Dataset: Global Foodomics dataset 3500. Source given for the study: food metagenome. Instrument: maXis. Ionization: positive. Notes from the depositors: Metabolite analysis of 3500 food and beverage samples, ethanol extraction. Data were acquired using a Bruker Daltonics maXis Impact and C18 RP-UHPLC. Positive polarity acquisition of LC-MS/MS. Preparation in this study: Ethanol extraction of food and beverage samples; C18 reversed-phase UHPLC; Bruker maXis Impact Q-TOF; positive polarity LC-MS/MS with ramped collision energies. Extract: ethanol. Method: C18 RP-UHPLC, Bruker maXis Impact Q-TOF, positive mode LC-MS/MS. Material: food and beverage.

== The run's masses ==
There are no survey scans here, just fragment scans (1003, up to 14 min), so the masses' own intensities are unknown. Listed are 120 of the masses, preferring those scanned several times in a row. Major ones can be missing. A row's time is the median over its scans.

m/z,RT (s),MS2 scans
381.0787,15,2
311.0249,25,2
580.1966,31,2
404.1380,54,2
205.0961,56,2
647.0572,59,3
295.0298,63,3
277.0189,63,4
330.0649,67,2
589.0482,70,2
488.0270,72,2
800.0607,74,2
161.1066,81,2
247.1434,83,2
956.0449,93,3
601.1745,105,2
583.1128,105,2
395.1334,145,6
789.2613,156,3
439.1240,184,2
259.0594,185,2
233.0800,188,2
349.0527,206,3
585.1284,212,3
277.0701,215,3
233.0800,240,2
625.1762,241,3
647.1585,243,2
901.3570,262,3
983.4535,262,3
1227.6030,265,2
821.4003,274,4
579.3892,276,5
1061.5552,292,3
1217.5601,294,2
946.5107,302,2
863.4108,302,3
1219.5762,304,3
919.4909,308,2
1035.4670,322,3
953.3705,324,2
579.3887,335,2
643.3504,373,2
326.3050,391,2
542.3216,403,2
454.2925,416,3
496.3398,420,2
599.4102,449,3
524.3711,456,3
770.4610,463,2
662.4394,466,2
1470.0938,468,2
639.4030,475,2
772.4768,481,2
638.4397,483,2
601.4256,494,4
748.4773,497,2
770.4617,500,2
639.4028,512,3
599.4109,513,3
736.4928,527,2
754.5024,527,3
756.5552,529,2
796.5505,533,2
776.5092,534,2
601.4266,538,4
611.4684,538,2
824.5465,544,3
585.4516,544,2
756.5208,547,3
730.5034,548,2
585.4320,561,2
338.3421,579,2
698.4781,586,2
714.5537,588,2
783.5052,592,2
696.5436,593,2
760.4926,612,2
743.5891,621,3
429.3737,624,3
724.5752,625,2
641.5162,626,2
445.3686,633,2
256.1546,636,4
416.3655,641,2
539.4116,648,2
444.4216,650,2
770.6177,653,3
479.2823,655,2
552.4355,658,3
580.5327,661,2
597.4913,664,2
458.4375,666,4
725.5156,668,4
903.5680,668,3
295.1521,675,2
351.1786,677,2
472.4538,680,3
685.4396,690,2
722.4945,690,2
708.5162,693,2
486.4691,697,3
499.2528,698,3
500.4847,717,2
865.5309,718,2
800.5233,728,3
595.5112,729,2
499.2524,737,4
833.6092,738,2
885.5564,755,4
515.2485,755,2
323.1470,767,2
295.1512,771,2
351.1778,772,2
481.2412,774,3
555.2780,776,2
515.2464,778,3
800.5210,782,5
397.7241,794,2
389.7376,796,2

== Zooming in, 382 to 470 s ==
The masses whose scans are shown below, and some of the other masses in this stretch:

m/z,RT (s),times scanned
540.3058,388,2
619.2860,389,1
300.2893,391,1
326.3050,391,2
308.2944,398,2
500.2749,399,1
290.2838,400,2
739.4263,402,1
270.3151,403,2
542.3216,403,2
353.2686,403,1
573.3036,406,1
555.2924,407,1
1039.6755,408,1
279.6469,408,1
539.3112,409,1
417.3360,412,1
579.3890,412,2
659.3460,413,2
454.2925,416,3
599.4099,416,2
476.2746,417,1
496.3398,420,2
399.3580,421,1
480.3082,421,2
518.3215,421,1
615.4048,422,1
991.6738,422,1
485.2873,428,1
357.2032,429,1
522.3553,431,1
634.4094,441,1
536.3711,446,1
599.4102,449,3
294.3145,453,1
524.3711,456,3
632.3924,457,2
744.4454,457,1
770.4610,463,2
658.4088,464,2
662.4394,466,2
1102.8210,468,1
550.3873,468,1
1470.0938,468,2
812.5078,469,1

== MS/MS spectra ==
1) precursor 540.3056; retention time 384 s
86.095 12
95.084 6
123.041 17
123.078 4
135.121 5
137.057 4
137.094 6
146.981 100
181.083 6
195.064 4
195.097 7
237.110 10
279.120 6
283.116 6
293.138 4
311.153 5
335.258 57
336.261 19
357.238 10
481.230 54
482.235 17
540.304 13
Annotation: Ion C26H48NNaO7P+, likely [M+Na]+ of C26H48NO7P; structure open. Class: Glycerophospholipids.
Fragment ions: 86.095 C5H12N+; 95.084 C7H11+; 123.041 C5H8NaO2+; 123.078 C6H12NaO+; 137.057 C6H10NaO2+; 137.094 C7H14NaO+; 146.981 C2H5NaO4P+; 181.083 C8H14NaO3+; 195.064 C10H11O4+; 195.097 C9H16NaO3+; 335.258 C21H35O3+; 481.230 C23H39NaO7P+ (C3H9N lost); 540.304 precursor

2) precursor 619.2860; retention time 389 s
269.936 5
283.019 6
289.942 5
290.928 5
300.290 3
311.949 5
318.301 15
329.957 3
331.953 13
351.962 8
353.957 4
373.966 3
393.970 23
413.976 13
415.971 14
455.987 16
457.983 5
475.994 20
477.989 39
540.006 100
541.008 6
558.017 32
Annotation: Ion formula C27H49NaO12P+; adduct and structure open. A better scan would help confirm this. Some main peaks are unassigned, so the spectrum may be mixed.

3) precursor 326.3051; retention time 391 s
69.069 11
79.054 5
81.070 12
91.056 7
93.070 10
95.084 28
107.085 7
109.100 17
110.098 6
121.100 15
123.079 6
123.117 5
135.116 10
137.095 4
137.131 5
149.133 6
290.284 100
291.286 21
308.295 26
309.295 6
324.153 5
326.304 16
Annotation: Ion C20H40NO2+, likely [M+H]+ of C20H39NO2; structure open.
Candidates for C20H39NO2 [M+H]+, with the chance of each: 4-(2-aminoethyl)-7-ethylhexadec-9-enoic acid, CCCCCCC=CCC(CC)CCC(CCN)CCC(=O)O 9%; 20-aminoicos-9-enoic acid, NCCCCCCCCCCC=CCCCCCCCC(=O)O 4%; spectaline, CC(=O)CCCCCCCCCCCCC1CCC(O)C(C)N1 4%; something else 83%
Fragment ions: 69.069 C5H9+; 79.054 C6H7+; 81.070 C6H9+; 93.070 C7H9+; 95.084 C7H11+; 107.085 C8H11+; 109.100 C8H13+; 110.098 C7H12N+; 121.100 C9H13+; 123.079 C8H11O+; 123.117 C9H15+; 135.116 C10H15+; 137.095 C9H13O+; 137.131 C10H17+ (C10H23NO2 lost); 149.133 C11H17+; 290.284 C20H36N+ (2 H2O lost); 308.295 C20H38NO+ (H2O lost); 326.304 precursor

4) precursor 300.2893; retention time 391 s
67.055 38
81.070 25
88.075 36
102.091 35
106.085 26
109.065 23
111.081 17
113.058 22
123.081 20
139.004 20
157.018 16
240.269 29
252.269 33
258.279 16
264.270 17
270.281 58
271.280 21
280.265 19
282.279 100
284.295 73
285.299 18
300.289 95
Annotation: Ion formula C18H38NO2+; adduct and structure open.
Fragment ions: 67.055 C5H7+; 81.070 C6H9+; 109.065 C7H9O+; 111.081 C7H11O+; 123.081 C8H11O+; 240.269 C16H34N+ (C2H4O2 lost); 252.269 C17H34N+ (CH4O2 lost); 258.279 C16H36NO+ (C2H2O lost); 264.270 C18H34N+ (2 H2O lost); 282.279 C18H36NO+ (H2O lost); 300.289 precursor

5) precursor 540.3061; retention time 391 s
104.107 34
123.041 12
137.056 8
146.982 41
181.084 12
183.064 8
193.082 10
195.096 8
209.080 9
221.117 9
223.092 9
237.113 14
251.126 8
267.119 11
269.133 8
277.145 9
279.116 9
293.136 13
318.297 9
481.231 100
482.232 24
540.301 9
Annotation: Tentatively the lipid LPC 18:3 (C26H48NO7P, [M+Na]+).
Fragment ions: 104.107 C5H14NO+; 123.041 C5H8NaO2+; 137.056 C6H10NaO2+; 146.982 C2H5NaO4P+; 183.064 C9H11O4+; 193.082 C9H14NaO3+; 195.096 C9H16NaO3+; 221.117 C13H17O3+; 223.092 C10H16NaO4+; 237.113 C13H17O4+; 318.297 C18H40NO3+; 481.231 C23H39NaO7P+ (C3H9N lost); 540.301 precursor

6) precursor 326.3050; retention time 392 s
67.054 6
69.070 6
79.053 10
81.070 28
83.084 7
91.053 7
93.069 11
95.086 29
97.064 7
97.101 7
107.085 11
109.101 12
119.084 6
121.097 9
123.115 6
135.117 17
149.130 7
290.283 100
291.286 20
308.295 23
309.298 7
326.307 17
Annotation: Ion formula C20H40NO2+; adduct and structure open.
Fragment ions: 67.054 C5H7+; 69.070 C5H9+; 79.053 C6H7+; 81.070 C6H9+; 83.084 C6H11+; 91.053 C7H7+; 93.069 C7H9+; 95.086 C7H11+; 97.064 C6H9O+; 97.101 C7H13+; 107.085 C8H11+; 109.101 C8H13+; 119.084 C9H11+; 123.115 C9H15+; 135.117 C10H15+; 149.130 C11H17+; 290.283 C20H36N+ (2 H2O lost); 308.295 C20H38NO+ (H2O lost); 326.307 precursor

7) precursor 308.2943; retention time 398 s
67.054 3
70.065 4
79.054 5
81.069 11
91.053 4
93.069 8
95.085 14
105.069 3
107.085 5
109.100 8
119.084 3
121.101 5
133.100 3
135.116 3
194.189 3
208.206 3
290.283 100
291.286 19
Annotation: Ion C20H38NO+, likely [M+H]+ of C20H37NO; structure open.
Fragment ions: 79.054 C6H7+; 81.069 C6H9+; 91.053 C7H7+; 93.069 C7H9+; 95.085 C7H11+; 107.085 C8H11+; 109.100 C8H13+ (C12H25NO lost); 121.101 C9H13+ (C11H25NO lost); 290.283 C20H36N+ (H2O lost)

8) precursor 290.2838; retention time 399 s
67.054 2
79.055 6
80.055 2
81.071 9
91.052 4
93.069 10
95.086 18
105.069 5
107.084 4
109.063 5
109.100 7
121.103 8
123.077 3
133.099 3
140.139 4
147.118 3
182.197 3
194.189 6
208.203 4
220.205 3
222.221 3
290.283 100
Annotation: Comes out with scan 7, and together they fit one molecule, C20H37NO, as [M+H]+ there and [M+H-H2O]+ here. That would make the ion C20H36N+.
Fragment ions: 67.054 C5H7+; 79.055 C6H7+; 81.071 C6H9+; 93.069 C7H9+ (C13H27N lost); 95.086 C7H11+ (C13H25N lost); 105.069 C8H9+ (C12H27N lost); 107.084 C8H11+ (C12H25N lost); 109.100 C8H13+ (C12H23N lost); 194.189 C13H24N+ (C7H12 lost); 220.205 C15H26N+ (C5H10 lost); 222.221 C15H28N+ (C5H8 lost); 290.283 precursor

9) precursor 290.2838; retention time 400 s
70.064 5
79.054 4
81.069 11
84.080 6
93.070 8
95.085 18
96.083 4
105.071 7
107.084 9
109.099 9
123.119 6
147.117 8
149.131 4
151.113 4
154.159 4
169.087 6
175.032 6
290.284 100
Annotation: Elutes with scan 7, and the two masses fit one molecule, C20H37NO, as [M+H]+ there and [M+H-H2O]+ here. So this ion is probably C20H36N+.
Fragment ions: 70.064 C4H8N+; 79.054 C6H7+; 81.069 C6H9+; 84.080 C5H10N+; 93.070 C7H9+ (C13H27N lost); 95.085 C7H11+ (C13H25N lost); 105.071 C8H9+ (C12H27N lost); 107.084 C8H11+ (C12H25N lost); 147.117 C11H15+ (C9H21N lost); 149.131 C11H17+ (C9H19N lost); 154.159 C10H20N+ (C10H16 lost); 290.284 precursor

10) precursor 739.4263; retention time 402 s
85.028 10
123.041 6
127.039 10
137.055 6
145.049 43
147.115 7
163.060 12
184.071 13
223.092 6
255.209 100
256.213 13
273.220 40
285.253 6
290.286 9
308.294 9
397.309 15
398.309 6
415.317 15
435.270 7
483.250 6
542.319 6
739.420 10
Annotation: Ion formula C39H63O13+; adduct and structure open. Class: Steroids and steroid derivatives.
Fragment ions: 85.028 C4H5O2+; 127.039 C6H7O3+; 145.049 C6H9O4+; 147.115 C11H15+; 163.060 C6H11O5+; 255.209 C19H27+; 273.220 C19H29O+; 397.309 C27H41O2+; 415.317 C27H43O3+; 435.270 C25H39O6+; 739.420 precursor

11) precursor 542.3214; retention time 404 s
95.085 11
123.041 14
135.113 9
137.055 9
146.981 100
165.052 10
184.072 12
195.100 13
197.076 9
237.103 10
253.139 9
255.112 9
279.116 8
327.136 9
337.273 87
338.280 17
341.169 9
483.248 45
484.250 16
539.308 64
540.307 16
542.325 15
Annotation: Tentatively the lipid LPC 18:2 (C26H50NO7P, [M+Na]+).
Fragment ions: 95.085 C7H11+; 123.041 C5H8NaO2+; 137.055 C6H10NaO2+; 146.981 C2H5NaO4P+; 165.052 C7H10NaO3+; 197.076 C8H14NaO4+; 253.139 C12H22NaO4+; 341.169 C14H30O7P+; 483.248 C23H41NaO7P+ (C3H9N lost); 542.325 precursor

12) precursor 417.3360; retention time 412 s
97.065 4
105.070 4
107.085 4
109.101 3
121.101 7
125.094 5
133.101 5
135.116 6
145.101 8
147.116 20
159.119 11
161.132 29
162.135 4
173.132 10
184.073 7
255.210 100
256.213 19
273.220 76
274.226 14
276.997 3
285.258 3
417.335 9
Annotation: C27H44O3, [M+H]+: Tigogenin or an isomer (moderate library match). CC1CCC2(OC1)OC1CC3C4CCC5CC(O)CCC5(C)C4CCC3(C)C1C2C. Belongs to Lipids and lipid-like molecules > Prenol lipids.
Fragment ions: 97.065 C6H9O+; 105.070 C8H9+; 109.101 C8H13+; 121.101 C9H13+; 125.094 C8H13O+; 133.101 C10H13+; 135.116 C10H15+; 145.101 C11H13+; 147.116 C11H15+; 161.132 C12H17+; 173.132 C13H17+; 255.210 C19H27+ (C8H18O3 lost); 273.220 C19H29O+ (C8H16O2 lost); 285.258 C21H33+ (C6H12O3 lost); 417.335 precursor

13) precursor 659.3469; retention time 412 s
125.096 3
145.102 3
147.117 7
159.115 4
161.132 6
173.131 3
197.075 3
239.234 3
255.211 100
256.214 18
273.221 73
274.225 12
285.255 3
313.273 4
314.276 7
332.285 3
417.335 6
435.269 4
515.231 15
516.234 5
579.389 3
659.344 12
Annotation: Ion C33H55O11S+, likely [M+H]+ of C33H54O11S; structure open.
Fragment ions: 147.117 C11H15+; 161.132 C12H17+; 273.221 C19H29O+; 313.273 C19H37O3+; 515.231 C25H39O9S+ (C8H16O2 lost); 659.344 precursor

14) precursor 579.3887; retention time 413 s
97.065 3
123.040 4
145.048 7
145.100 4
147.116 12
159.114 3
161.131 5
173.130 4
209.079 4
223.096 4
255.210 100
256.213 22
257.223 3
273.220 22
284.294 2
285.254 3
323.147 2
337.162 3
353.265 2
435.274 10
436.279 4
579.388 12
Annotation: Level 3: C33H54O8 | [M+H]+ | Timosaponin a1 or isomer | CC1CCC2(OC1)OC1CC3C4CCC5CC(OC6OC(CO)C(O)C(O)C6O)CCC5(C)C4CCC3(C)C1C2C. Compound class: Lipids and lipid-like molecules > Steroids and steroid derivatives.
Fragment ions: 145.048 C6H9O4+; 147.116 C11H15+; 255.210 C19H27+; 273.220 C19H29O+; 285.254 C21H33+; 435.274 C25H39O6+ (C8H16O2 lost); 579.388 precursor

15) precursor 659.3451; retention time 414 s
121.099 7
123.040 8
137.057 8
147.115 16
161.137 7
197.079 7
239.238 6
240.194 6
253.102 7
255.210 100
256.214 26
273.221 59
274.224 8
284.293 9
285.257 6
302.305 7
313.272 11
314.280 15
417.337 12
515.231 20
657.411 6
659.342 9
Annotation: Ion C33H55O11S+, likely [M+H]+ of C33H54O11S; structure open.
Fragment ions: 147.115 C11H15+; 197.079 C10H13O4+; 239.238 C16H31O+; 255.210 C19H27+; 285.257 C21H33+; 313.272 C19H37O3+; 515.231 C25H39O9S+ (C8H16O2 lost); 659.342 precursor

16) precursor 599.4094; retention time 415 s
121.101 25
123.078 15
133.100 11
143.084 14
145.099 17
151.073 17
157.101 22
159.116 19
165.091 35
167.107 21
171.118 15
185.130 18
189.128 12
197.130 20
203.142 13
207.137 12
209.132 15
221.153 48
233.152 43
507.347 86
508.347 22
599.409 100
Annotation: Ion formula C40H55O4+; adduct and structure open. Class: Prenol lipids.
Fragment ions: 121.101 C9H13+; 133.100 C10H13+; 143.084 C11H11+; 145.099 C11H13+; 151.073 C9H11O2+; 157.101 C12H13+; 159.116 C12H15+; 165.091 C10H13O2+; 167.107 C10H15O2+; 185.130 C14H17+; 189.128 C13H17O+; 197.130 C15H17+; 203.142 C14H19O+; 207.137 C13H19O2+; 209.132 C16H17+; 221.153 C14H21O2+; 233.152 C15H21O2+; 507.347 C33H47O4+ (C7H8 lost); 599.409 precursor

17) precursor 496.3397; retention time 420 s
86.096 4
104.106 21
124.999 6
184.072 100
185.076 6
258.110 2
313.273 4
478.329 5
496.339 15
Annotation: Level 3: LPC 16:0 | C24H50NO7P | [M+H]+.
Fragment ions: 86.096 C5H12N+; 104.106 C5H14NO+; 124.999 C2H6O4P+; 184.072 C5H15NO4P+; 313.273 C19H37O3+ (C5H14NO4P lost); 478.329 C24H49NO6P+ (H2O lost); 496.339 precursor

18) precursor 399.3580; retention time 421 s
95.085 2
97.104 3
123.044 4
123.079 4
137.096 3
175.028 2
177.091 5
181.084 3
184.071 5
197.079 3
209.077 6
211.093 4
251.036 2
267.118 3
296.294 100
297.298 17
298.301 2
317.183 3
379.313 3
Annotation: Likely pendecamaine, CCCCCCCCCCCCCCCC(=O)NCCC[N+](C)(C)CC(=O)[O-] or a close isomer (C23H46N2O3, [M+H]+). Class: Carboxylic acids and derivatives.
Fragment ions: 123.079 C8H11O+; 177.091 C11H13O2+; 296.294 C19H38NO+ (C4H9NO2 lost)

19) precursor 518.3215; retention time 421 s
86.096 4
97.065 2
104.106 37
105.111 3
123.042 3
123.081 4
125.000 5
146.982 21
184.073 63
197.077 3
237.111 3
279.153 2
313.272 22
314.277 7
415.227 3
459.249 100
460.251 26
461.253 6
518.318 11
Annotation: Appears at about the same time as scan 17, and the two masses fit one molecule, C24H50NO7P, as [M+H]+ there and [M+Na]+ here. So this ion is probably C24H50NNaO7P+.
Fragment ions: 86.096 C5H12N+; 104.106 C5H14NO+; 146.982 C2H5NaO4P+; 313.272 C19H37O3+; 459.249 C21H41NaO7P+ (C3H9N lost); 518.318 precursor

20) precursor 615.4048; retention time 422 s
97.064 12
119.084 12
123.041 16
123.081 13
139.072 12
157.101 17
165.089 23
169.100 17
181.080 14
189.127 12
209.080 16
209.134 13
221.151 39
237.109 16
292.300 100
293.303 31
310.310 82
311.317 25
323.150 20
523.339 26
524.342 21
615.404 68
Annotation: Neutral losses: C3H9NO2 to 524.342. By mass alone: 157.101 C12H13+.

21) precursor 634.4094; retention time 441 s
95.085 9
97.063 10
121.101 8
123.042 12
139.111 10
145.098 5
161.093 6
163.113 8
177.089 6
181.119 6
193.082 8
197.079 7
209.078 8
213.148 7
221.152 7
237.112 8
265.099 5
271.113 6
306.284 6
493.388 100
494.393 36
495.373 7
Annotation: Ion formula probably C32H61NO9P+.
Fragment ions: 95.085 C7H11+; 97.063 C6H9O+; 121.101 C9H13+; 139.111 C9H15O+; 163.113 C11H15O+; 177.089 C11H13O2+; 197.079 C10H13O4+; 213.148 C12H21O3+; 221.152 C14H21O2+; 237.112 C13H17O4+; 271.113 C20H15O+; 493.388 C30H53O5+ (C2H8NO4P lost)

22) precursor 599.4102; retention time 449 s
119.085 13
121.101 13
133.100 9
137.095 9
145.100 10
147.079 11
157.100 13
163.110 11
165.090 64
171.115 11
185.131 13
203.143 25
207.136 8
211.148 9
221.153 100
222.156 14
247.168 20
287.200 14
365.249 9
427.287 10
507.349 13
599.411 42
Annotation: Ion formula probably C40H55O4+. Class: Prenol lipids.
Fragment ions: 119.085 C9H11+; 121.101 C9H13+; 133.100 C10H13+; 137.095 C9H13O+; 145.100 C11H13+; 147.079 C10H11O+; 157.100 C12H13+; 163.110 C11H15O+; 165.090 C10H13O2+; 171.115 C13H15+; 185.131 C14H17+; 203.143 C14H19O+; 207.136 C13H19O2+; 211.148 C16H19+; 221.153 C14H21O2+; 247.168 C16H23O2+; 287.200 C19H27O2+; 365.249 C25H33O2+; 427.287 C27H39O4+ (C13H16 lost); 507.349 C33H47O4+ (C7H8 lost); 599.411 precursor

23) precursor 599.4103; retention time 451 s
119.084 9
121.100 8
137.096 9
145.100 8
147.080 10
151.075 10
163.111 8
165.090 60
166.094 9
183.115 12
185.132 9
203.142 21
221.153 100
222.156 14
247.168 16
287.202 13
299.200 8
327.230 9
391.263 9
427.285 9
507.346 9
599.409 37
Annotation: Ion formula probably C40H55O4+. Class: Prenol lipids.
Fragment ions: 119.084 C9H11+; 121.100 C9H13+; 137.096 C9H13O+; 145.100 C11H13+; 147.080 C10H11O+; 151.075 C9H11O2+; 163.111 C11H15O+; 165.090 C10H13O2+; 183.115 C14H15+; 185.132 C14H17+; 203.142 C14H19O+; 221.153 C14H21O2+; 247.168 C16H23O2+; 287.202 C19H27O2+; 299.200 C20H27O2+; 327.230 C22H31O2+; 391.263 C27H35O2+; 427.285 C27H39O4+ (C13H16 lost); 507.346 C33H47O4+ (C7H8 lost); 599.409 precursor

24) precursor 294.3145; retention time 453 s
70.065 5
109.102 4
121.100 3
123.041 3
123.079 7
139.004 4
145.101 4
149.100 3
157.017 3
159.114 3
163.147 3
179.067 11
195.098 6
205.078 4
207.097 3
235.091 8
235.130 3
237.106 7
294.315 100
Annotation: By mass alone: 109.102 C8H13+, 70.065 C4H8N+.

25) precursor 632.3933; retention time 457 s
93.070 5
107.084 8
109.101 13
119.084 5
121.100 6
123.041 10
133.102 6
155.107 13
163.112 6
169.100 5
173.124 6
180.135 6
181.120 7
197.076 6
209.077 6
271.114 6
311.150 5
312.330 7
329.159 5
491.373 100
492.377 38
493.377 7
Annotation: Ion formula C32H59NO9P+; adduct and structure open. Class: Glycerophospholipids. A better scan would help confirm this.
Fragment ions: 93.070 C7H9+; 107.084 C8H11+; 109.101 C8H13+; 119.084 C9H11+; 121.100 C9H13+; 155.107 C9H15O2+; 163.112 C11H15O+; 169.100 C13H13+; 181.120 C11H17O2+; 271.114 C13H19O6+; 491.373 C30H51O5+ (C2H8NO4P lost)

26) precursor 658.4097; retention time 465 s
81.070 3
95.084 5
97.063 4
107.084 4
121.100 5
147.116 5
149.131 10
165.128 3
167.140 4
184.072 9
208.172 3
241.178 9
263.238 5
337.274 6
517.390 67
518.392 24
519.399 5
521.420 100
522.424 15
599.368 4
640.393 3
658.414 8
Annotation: Neutral losses: C2H8NO4P to 517.390. Ranked ion formulas (unconfirmed): C41H56NO6+ 0.17.

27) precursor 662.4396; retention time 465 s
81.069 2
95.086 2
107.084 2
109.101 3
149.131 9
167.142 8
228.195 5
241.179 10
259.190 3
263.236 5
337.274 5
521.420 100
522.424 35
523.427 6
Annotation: Ion C34H65NO9P+, likely [M+H]+ of C34H64NO9P; structure open.
Fragment ions: 149.131 C11H17+; 167.142 C11H19O+; 228.195 C13H26NO2+; 241.179 C14H25O3+; 263.236 C18H31O+; 337.274 C21H37O3+; 521.420 C32H57O5+ (C2H8NO4P lost)

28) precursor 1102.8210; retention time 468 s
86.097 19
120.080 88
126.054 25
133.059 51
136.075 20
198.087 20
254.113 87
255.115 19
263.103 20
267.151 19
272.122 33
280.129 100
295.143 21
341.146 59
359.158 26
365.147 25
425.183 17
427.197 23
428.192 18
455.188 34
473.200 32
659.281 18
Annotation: By mass alone: 86.097 C5H12N+.

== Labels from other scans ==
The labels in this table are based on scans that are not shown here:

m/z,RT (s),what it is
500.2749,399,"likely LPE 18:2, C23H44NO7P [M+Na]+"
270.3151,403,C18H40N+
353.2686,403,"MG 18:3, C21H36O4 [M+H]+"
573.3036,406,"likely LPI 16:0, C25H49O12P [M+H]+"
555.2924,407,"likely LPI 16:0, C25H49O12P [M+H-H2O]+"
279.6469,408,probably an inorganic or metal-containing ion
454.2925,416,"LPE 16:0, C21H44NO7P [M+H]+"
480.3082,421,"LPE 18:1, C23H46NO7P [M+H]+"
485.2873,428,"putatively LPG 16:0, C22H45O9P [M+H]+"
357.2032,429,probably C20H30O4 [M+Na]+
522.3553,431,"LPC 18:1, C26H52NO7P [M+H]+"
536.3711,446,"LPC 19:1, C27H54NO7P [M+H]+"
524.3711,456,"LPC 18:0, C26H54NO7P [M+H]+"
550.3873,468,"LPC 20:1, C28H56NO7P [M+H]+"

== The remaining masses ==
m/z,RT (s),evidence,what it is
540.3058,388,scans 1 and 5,"tentatively LPC 18:3, C26H48NO7P [M+Na]+"
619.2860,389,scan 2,probably C27H49NaO12P+ (the spectrum may be mixed)
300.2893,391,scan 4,C18H38NO2+
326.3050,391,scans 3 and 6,probably C20H39NO2 [M+H]+
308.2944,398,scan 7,probably C20H37NO [M+H]+
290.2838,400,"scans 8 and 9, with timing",probably [M+H-H2O]+ of the molecule that gives 308.2944 (C20H37NO)
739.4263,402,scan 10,C39H63O13+
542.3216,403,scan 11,"tentatively LPC 18:2, C26H50NO7P [M+Na]+"
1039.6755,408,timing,probably [2M+H]+ of the molecule that gives 542.3216 (tentatively LPC 18:2)
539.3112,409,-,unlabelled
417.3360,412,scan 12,"tentatively Tigogenin or an isomer, C27H44O3 [M+H]+"
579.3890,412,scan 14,"tentatively Timosaponin a1 or an isomer, C33H54O8 [M+H]+"
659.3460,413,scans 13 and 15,probably C33H54O11S [M+H]+
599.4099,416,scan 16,C40H55O4+
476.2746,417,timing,probably [M+Na]+ of the molecule that gives 454.2925 (LPE 16:0)
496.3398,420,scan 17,"LPC 16:0, C24H50NO7P [M+H]+"
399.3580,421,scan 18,"likely pendecamaine or an isomer, C23H46N2O3 [M+H]+, usually a lab contaminant"
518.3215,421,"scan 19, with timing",probably [M+Na]+ of the molecule that gives 496.3398 (LPC 16:0)
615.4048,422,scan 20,unlabelled
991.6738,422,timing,probably [2M+H]+ of the molecule that gives 496.3398 (LPC 16:0)
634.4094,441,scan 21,tentatively C32H61NO9P+
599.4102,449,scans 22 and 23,tentatively C40H55O4+
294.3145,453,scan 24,unlabelled
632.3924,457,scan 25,probably C32H59NO9P+
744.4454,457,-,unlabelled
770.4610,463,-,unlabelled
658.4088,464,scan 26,unlabelled
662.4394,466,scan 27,probably C34H64NO9P [M+H]+
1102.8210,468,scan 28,unlabelled
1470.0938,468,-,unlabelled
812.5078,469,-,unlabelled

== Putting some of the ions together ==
- At 398 s, 2 masses probably come from one molecule, C20H37NO: 308.2944 [M+H]+ and 290.2838 [M+H-H2O]+.
- At 403 s, 2 masses probably come from one molecule, tentatively LPC 18:2 (C26H50NO7P): 542.3216 [M+Na]+ and 1039.6755 [2M+H]+.
- At 416 s, 2 masses probably come from one molecule, LPE 16:0 (C21H44NO7P): 454.2925 [M+H]+ and 476.2746 [M+Na]+.
- At 420 s, 3 masses probably come from one molecule, LPC 16:0 (C24H50NO7P): 496.3398 [M+H]+, 518.3215 [M+Na]+ and 991.6738 [2M+H]+.